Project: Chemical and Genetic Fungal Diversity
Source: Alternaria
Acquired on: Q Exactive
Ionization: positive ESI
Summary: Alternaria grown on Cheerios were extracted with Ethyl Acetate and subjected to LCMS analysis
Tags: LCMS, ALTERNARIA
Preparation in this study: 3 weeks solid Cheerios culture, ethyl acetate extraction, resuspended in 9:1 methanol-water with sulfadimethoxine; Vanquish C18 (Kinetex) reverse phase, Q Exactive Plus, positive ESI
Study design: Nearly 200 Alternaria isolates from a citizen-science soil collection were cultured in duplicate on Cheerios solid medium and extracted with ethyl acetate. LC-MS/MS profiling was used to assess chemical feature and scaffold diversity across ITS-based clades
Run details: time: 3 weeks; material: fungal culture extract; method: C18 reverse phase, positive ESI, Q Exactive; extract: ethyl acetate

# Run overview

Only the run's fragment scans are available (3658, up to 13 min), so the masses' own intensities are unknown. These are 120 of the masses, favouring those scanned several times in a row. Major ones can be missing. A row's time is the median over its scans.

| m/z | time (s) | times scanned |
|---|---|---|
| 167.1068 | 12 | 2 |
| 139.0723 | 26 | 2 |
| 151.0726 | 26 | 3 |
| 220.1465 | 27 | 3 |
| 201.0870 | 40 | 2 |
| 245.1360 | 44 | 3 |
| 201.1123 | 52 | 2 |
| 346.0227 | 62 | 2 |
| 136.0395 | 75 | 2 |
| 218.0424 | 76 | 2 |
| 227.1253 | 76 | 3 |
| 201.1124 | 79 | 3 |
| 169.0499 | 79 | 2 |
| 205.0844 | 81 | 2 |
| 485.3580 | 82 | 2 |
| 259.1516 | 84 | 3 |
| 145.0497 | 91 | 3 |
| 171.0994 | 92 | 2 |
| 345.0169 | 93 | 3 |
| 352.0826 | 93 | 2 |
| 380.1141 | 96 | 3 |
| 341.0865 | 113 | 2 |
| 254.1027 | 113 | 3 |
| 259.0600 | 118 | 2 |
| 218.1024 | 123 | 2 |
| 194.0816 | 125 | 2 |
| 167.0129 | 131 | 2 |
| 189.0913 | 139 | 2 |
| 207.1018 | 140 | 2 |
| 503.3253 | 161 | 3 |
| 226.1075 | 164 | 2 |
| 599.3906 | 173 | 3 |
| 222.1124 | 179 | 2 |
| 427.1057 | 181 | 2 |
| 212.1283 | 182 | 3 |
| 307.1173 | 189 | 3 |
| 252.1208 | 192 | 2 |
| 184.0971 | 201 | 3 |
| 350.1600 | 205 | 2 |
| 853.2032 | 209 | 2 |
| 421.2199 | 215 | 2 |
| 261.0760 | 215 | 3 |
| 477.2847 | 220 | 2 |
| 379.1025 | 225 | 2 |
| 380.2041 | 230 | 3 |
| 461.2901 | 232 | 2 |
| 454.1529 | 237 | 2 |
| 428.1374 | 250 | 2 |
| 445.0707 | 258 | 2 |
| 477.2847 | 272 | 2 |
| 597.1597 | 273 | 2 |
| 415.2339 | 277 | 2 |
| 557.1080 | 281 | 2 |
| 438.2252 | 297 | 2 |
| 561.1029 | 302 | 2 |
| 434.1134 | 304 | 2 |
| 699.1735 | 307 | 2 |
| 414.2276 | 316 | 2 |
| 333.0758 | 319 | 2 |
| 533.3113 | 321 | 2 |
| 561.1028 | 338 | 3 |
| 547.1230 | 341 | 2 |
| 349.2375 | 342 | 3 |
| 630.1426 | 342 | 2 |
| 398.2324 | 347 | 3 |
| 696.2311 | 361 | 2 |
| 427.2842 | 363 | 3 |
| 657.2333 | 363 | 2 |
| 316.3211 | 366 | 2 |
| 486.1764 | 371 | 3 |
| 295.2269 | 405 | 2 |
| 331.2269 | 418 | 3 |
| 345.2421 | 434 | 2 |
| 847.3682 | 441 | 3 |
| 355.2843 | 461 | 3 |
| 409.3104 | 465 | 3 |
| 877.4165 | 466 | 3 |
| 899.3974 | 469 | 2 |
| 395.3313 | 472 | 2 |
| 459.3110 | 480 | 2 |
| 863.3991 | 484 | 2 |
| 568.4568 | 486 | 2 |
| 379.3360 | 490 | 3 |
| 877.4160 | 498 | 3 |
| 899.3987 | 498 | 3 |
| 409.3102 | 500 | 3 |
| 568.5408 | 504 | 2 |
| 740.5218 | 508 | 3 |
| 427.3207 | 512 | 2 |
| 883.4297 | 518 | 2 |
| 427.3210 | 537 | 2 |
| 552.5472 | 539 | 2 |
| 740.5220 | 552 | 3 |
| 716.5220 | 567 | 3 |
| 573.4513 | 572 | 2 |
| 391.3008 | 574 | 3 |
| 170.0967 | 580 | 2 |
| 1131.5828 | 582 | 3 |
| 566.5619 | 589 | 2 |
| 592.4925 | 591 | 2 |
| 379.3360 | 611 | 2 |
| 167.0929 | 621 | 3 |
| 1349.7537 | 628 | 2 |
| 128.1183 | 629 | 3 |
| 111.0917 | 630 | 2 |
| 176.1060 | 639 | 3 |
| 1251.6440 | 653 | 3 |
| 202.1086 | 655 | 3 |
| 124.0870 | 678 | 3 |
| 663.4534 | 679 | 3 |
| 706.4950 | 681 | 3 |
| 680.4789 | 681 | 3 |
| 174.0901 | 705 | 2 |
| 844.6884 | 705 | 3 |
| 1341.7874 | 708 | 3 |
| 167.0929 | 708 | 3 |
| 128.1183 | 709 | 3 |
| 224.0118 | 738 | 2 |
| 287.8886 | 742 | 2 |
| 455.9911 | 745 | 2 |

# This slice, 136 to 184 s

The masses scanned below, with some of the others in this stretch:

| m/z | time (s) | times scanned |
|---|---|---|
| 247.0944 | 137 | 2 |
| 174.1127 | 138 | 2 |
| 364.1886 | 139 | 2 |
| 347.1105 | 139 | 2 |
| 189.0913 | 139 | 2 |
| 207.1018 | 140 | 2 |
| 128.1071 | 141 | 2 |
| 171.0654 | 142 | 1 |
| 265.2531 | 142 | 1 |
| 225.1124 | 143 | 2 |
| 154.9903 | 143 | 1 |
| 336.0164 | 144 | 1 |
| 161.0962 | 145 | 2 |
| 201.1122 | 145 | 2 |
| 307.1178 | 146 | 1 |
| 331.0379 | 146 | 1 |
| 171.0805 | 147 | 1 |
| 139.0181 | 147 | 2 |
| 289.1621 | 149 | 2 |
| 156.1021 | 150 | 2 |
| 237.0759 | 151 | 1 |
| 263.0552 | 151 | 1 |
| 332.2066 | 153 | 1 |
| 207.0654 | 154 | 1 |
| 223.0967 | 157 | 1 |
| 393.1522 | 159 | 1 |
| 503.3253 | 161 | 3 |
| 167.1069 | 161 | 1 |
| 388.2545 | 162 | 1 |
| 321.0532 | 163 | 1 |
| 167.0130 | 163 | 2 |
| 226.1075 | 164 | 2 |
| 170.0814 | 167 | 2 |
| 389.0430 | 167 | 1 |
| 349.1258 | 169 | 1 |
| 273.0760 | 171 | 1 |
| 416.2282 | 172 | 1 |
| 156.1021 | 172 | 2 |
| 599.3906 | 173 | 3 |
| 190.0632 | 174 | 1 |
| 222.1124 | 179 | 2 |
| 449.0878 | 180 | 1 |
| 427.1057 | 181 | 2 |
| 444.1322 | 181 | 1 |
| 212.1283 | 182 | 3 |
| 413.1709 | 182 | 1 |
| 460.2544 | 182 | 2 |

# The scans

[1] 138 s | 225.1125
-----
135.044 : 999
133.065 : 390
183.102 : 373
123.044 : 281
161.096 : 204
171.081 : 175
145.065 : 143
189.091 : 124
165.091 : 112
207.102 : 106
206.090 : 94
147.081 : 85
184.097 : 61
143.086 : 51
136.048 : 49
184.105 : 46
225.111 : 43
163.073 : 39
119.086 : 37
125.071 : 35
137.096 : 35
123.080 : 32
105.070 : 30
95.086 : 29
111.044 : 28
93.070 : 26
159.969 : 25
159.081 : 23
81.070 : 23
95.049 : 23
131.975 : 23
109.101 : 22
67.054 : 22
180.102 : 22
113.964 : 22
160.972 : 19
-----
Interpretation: Likely formula C12H16O4 ([M+H]+, ion C12H17O4+). Estimated probability 0.96.
Possible structures for C12H16O4 [M+H]+ (probability):
- 1-(1,3-Dihydro-4-hydroxy-1-isobenzofuran, CC(O)C(O)CC1OCc2c(O)cccc21, p=6%
- Vaccinol L, CC(O)C(O)CCc1cccc(O)c1C=O, p=5%
- other, p=89%
Fragment ions:
- 123.044 C7H7O2+
- 133.065 C9H9O+
- 135.044 C8H7O2+
- 143.086 C11H11+
- 145.065 C10H9O+
- 147.081 C10H11O+
- 161.096 C11H13O+
- 165.091 C10H13O2+
- 171.081 C12H11O+
- 183.102 C10H15O3+
- 189.091 C12H13O2+
- 207.102 C12H15O3+
- 225.111 precursor

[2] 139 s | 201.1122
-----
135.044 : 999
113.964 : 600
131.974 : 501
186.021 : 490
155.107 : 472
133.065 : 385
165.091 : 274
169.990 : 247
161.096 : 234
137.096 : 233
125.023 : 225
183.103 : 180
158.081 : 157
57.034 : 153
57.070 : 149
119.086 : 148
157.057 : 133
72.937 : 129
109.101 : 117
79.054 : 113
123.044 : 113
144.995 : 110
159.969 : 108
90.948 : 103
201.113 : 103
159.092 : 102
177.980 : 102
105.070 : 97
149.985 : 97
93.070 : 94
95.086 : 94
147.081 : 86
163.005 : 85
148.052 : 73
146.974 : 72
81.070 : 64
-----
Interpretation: Composition C10H17O4+; not identified further.

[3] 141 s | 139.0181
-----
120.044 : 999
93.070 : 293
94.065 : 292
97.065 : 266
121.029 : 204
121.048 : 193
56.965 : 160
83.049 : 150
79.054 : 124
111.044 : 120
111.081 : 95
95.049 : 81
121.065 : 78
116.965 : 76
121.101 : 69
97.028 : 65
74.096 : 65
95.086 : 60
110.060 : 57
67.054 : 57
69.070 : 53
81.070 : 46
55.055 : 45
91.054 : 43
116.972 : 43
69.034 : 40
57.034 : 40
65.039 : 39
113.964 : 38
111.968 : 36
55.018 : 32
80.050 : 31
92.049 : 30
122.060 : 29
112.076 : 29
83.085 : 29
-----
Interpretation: No confident match or formula.

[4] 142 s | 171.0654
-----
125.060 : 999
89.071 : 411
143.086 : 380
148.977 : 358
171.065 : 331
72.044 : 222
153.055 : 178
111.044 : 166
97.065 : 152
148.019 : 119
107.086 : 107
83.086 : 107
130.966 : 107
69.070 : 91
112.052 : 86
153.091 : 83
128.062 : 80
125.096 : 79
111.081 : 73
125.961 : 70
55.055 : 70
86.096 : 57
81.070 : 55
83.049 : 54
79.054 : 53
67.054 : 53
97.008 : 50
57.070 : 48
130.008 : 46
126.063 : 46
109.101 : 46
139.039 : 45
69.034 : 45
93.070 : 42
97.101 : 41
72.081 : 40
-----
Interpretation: Likely formula C8H10O4 ([M+H]+, ion C8H11O4+).

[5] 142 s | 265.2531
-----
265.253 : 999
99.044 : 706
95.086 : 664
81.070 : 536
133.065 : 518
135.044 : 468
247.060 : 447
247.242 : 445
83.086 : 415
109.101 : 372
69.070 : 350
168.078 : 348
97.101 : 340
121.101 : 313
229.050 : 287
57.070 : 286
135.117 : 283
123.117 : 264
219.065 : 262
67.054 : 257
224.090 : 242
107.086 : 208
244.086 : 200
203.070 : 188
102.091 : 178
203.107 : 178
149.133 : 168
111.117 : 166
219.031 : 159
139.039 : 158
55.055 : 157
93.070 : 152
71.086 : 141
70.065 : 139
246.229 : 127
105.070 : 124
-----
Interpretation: Losses from the precursor: H2O to 247.242. Small ions: 149.133 C11H17+, 135.117 C10H15+, 123.117 C9H15+, 121.101 C9H13+, 111.117 C8H15+, 109.101 C8H13+, 107.086 C8H11+, 97.101 C7H13+, 95.086 C7H11+, 93.070 C7H9+, 83.086 C6H11+, 81.070 C6H9+, 71.086 C5H11+, 69.070 C5H9+, 67.054 C5H7+, 57.070 C4H9+, 55.055 C4H7+.

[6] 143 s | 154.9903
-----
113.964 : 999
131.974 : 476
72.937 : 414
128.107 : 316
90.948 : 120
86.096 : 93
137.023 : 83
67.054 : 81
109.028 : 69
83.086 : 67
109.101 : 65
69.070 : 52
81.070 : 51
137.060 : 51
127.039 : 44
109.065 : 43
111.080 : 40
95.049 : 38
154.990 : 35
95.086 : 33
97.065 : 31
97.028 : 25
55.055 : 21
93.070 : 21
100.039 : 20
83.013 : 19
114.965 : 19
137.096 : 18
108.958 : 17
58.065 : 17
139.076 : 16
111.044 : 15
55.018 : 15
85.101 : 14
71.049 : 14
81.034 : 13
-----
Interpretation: Probably not a sample metabolite as such: iron adduct ion, FeC4H7N2O+. Estimated probability 0.93.

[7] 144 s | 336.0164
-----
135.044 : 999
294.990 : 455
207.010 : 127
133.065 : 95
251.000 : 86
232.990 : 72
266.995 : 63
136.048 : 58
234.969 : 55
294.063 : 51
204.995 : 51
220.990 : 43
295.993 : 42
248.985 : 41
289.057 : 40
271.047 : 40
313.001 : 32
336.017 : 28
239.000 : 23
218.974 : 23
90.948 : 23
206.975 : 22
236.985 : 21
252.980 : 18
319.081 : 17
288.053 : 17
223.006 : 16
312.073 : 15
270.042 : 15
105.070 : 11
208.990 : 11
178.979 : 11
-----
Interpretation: Probably not a sample metabolite as such: calcium adduct ion, CaC10H15NO7Cl+. Estimated probability 0.52.

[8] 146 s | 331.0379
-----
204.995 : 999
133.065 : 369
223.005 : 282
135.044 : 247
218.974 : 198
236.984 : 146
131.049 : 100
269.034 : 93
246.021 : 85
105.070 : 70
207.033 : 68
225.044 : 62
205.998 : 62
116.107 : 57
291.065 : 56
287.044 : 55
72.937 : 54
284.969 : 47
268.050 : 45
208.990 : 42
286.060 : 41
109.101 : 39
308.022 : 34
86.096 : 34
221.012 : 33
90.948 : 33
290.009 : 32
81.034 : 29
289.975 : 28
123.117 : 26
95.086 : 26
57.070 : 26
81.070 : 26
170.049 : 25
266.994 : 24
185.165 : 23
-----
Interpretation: Reads as metal adduct ion. Estimated probability 0.54.

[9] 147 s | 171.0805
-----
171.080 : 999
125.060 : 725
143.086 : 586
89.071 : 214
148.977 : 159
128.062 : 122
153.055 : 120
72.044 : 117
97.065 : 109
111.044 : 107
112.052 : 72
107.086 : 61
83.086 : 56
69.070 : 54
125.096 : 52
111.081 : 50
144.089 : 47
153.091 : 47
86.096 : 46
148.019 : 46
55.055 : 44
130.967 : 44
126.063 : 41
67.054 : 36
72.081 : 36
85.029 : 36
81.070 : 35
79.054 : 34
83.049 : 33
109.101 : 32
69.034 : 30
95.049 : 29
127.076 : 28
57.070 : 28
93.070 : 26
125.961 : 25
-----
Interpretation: Likely formula C12H10O ([M+H]+, ion C12H11O+).

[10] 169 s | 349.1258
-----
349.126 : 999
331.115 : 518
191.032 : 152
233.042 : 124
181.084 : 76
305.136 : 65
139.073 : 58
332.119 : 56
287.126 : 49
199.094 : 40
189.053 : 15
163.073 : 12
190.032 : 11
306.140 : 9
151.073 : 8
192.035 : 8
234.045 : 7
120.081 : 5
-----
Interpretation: Likely formula C16H22O7 ([M+Na]+, ion C16H22NaO7+). Estimated probability 0.99.
Fragment ions:
- 139.073 C6H12NaO2+
- 181.084 C8H14NaO3+
- 191.032 C8H8NaO4+
- 199.094 C8H16NaO4+
- 233.042 C10H10NaO5+
- 287.126 C15H20NaO4+
- 305.136 C15H22NaO5+
- 331.115 C16H20NaO6+
- 349.126 precursor

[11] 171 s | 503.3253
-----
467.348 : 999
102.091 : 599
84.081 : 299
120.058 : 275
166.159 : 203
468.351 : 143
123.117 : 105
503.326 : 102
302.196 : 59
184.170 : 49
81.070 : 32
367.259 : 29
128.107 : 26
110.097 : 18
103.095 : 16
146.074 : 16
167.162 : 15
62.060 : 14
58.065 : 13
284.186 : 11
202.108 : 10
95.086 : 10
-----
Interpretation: Losses from the precursor: HCl to 467.348. Small ions: 166.159 C11H20N+, 123.117 C9H15+, 102.091 C5H12NO+, 84.081 C5H10N+. Possible markers: 84.081 (lysine or pipecolate immonium).

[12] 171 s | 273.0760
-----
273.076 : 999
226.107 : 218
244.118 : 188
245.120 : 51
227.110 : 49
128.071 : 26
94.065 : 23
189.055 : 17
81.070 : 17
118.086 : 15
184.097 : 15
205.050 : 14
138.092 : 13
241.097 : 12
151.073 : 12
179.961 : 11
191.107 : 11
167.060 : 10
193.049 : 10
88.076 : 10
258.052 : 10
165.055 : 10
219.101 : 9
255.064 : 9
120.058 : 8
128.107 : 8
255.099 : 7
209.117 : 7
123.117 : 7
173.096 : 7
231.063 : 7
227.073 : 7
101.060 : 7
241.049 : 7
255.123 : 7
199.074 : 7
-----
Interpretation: Tentative composition C15H13O5+.

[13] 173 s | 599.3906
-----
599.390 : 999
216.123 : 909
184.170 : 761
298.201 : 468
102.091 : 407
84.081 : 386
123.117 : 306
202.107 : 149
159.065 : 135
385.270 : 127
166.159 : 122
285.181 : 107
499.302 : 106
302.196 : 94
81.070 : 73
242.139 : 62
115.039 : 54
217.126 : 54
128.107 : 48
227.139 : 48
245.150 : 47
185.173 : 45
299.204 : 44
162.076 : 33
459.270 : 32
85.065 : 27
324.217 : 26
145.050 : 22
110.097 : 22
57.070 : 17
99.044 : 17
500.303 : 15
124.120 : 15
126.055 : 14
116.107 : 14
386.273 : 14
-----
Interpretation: Candidate ion formulas, none certain: C31H55N2O9+, score 0.62. If C31H55N2O9+: assigned ions: 499.302 C25H43N2O8+, 385.270 C20H37N2O5+, 302.196 C15H28NO5+, 298.201 C16H28NO4+, 285.181 C14H25N2O4+, 245.150 C11H21N2O4+, 242.139 C12H20NO4+, 227.139 C11H19N2O3+, 216.123 C10H18NO4+, 202.107 C9H16NO4+, 184.170 C11H22NO+, 166.159 C11H20N+, 159.065 C7H11O4+, 128.107 C7H14NO+, 123.117 C9H15+, 115.039 C5H7O3+, 102.091 C5H12NO+, 84.081 C5H10N+, 81.070 C6H9+.

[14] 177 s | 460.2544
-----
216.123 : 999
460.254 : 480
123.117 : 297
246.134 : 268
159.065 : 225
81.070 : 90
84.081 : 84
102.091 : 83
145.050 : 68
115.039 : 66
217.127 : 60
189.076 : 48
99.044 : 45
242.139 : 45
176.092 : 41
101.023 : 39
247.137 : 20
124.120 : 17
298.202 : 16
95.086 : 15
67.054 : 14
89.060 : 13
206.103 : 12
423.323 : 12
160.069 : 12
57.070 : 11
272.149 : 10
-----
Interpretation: Tentative composition C22H38NO9+. Estimated probability 0.87.
Fragment ions:
- 81.070 C6H9+
- 84.081 C5H10N+
- 99.044 C5H7O2+
- 102.091 C5H12NO+
- 115.039 C5H7O3+
- 123.117 C9H15+
- 145.050 C6H9O4+
- 159.065 C7H11O4+
- 176.092 C7H14NO4+
- 189.076 C8H13O5+
- 216.123 C10H18NO4+
- 242.139 C12H20NO4+
- 246.134 C11H20NO5+
- 460.254 precursor

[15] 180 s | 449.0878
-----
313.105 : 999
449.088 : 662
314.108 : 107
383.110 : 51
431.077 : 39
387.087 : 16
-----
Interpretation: [M+Na]+ of C19H22O9S; best candidate, uncertain: Cyclosulfoxicurvularin, CC1CCCC2C(C(=O)c3c(O)cc(O)cc3CC(=O)O1)C(O)(C(=O)O)C[S+]2[O-]. Estimated probability 0.68.
Possible structures for C19H22O9S [M+Na]+ (probability):
- Cyclosulfoxicurvularin, CC1CCCC2C(C(=O)c3c(O)cc(O)cc3CC(=O)O1)C(O)(C(=O)O)C[S+]2[O-], p=68%
- CC1CCCC(S(=O)CC(=O)C(=O)O)CC(=O)c2c(O)cc(O)cc2CC(=O)O1 (in silico), p=3%
- other, p=29%
Fragment ions:
- 313.105 C16H18NaO5+
- 383.110 C19H20NaO7+
- 449.088 precursor

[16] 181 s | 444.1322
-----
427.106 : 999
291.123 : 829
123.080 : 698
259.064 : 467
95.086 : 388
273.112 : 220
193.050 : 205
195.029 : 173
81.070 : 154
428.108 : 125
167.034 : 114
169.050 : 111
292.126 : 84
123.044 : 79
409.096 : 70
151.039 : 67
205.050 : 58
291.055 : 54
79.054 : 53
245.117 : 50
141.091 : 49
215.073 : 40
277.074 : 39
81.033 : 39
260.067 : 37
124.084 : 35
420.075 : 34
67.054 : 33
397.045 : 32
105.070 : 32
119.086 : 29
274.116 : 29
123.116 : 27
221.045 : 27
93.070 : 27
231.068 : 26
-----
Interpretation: Elutes with scan 15, and the two masses fit one molecule, C19H22O9S, as [M+Na]+ there and [M+NH4]+ here. The ion is then C19H26NO9S+.
Fragment ions:
- 79.054 C6H7+
- 81.070 C6H9+
- 95.086 C7H11+
- 123.044 C7H7O2+
- 123.080 C8H11O+
- 141.091 C8H13O2+
- 151.039 C8H7O3+
- 167.034 C8H7O4+
- 169.050 C8H9O4+
- 193.050 C10H9O4+
- 195.029 C9H7O5+
- 205.050 C11H9O4+
- 245.117 C15H17O3+
- 259.064 C11H15O5S+
- 273.112 C16H17O4+
- 291.123 C16H19O5+
- 409.096 C19H21O8S+
- 427.106 C19H23O9S+

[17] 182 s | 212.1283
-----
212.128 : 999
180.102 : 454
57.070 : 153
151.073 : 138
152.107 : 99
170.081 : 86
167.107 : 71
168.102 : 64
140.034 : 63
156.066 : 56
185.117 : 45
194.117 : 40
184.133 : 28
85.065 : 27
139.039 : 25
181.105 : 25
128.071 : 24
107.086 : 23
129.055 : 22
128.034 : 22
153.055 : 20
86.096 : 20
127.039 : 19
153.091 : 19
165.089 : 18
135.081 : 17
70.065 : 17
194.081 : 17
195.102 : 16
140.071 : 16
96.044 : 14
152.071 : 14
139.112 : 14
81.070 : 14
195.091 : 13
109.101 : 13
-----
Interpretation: Likely formula C11H17NO3 ([M+H]+, ion C11H18NO3+). Estimated probability 0.80.
Fragment ions:
- 57.070 C4H9+
- 85.065 C5H9O+
- 86.096 C5H12N+
- 107.086 C8H11+
- 127.039 C6H7O3+
- 128.034 C5H6NO3+
- 128.071 C6H10NO2+
- 129.055 C6H9O3+
- 139.039 C7H7O3+
- 140.034 C6H6NO3+
- 152.107 C9H14NO+
- 153.055 C8H9O3+
- 153.091 C9H13O2+
- 156.066 C7H10NO3+
- 167.107 C10H15O2+
- 168.102 C9H14NO2+
- 170.081 C8H12NO3+
- 180.102 C10H14NO2+
- 184.133 C10H18NO2+
- 185.117 C10H17O3+
- 194.117 C11H16NO2+
- 212.128 precursor

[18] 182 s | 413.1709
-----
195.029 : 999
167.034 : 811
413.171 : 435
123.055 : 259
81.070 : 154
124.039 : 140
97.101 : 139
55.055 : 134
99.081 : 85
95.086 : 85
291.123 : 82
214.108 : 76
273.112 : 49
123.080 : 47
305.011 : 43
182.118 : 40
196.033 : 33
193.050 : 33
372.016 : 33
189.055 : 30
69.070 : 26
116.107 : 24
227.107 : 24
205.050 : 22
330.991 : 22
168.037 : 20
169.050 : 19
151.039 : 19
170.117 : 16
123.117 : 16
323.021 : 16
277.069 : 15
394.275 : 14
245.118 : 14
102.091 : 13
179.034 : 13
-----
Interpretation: Candidate ion formulas, none certain: C22H25N2O6+, score 0.69. Top candidate: [M+H]+ of C22H24N2O6. If C22H25N2O6+: assigned ions: 291.123 C16H19O5+, 273.112 C16H17O4+, 214.108 C10H16NO4+, 195.029 C9H7O5+, 182.118 C10H16NO2+, 167.034 C8H7O4+, 124.039 C6H6NO2+, 123.080 C8H11O+, 123.055 C6H7N2O+, 99.081 C6H11O+, 97.101 C7H13+, 95.086 C7H11+, 81.070 C6H9+, 55.055 C4H7+.

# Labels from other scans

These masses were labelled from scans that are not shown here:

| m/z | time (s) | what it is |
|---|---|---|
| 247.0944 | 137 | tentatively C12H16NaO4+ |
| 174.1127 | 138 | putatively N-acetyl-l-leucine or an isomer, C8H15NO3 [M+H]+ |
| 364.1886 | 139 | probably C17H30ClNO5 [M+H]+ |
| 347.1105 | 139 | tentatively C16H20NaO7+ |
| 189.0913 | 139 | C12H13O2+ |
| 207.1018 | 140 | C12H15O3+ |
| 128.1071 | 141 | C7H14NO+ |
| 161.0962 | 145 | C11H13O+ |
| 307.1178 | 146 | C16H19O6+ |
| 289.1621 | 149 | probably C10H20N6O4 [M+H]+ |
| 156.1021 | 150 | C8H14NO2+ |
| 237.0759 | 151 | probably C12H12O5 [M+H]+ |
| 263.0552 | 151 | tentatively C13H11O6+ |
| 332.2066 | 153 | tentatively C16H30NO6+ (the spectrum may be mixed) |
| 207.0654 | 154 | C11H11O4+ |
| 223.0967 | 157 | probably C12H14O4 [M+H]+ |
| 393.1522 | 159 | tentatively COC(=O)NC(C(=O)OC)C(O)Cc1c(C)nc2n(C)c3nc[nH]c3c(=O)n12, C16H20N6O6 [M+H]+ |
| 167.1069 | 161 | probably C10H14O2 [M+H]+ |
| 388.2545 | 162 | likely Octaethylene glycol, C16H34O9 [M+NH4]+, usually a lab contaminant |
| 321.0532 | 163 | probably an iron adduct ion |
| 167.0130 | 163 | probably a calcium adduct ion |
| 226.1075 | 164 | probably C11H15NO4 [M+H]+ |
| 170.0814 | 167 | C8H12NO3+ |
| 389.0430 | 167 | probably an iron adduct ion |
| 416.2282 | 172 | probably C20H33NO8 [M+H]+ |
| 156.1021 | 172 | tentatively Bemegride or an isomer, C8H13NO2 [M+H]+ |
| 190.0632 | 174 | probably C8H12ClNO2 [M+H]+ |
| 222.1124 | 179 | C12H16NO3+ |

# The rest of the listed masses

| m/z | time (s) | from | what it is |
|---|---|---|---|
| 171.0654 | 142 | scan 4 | probably C8H10O4 [M+H]+ |
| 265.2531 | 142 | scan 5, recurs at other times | unknown (perhaps background, or a peak's tail) |
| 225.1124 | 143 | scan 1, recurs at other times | probably C12H16O4 [M+H]+ (perhaps background, or a peak's tail) |
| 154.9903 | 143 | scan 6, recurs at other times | probably an iron adduct ion (perhaps background, or a peak's tail) |
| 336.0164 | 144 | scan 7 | probably a calcium adduct ion |
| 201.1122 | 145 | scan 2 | probably C10H17O4+ |
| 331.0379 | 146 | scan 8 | probably a metal adduct ion |
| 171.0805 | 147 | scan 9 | probably C12H10O [M+H]+ |
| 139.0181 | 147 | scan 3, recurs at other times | unknown (perhaps background, or a peak's tail) |
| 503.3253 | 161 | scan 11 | unknown |
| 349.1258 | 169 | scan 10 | probably C16H22O7 [M+Na]+ |
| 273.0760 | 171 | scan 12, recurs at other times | tentatively C15H13O5+ (perhaps background, or a peak's tail) |
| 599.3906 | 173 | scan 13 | unknown |
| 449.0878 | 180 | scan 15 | tentatively Cyclosulfoxicurvularin, C19H22O9S [M+Na]+ |
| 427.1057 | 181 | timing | probably [M+H]+ of the molecule that gives 449.0878 (tentatively Cyclosulfoxicurvularin) |
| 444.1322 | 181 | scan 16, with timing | probably [M+NH4]+ of the molecule that gives 449.0878 (tentatively Cyclosulfoxicurvularin) |
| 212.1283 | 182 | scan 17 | probably C11H17NO3 [M+H]+ |
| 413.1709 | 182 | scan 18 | unknown |
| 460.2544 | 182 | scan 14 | tentatively C22H38NO9+ |

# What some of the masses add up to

- At 180 s, 3 masses probably come from one molecule, tentatively Cyclosulfoxicurvularin (C19H22O9S): 449.0878 [M+Na]+, 427.1057 [M+H]+ and 444.1322 [M+NH4]+.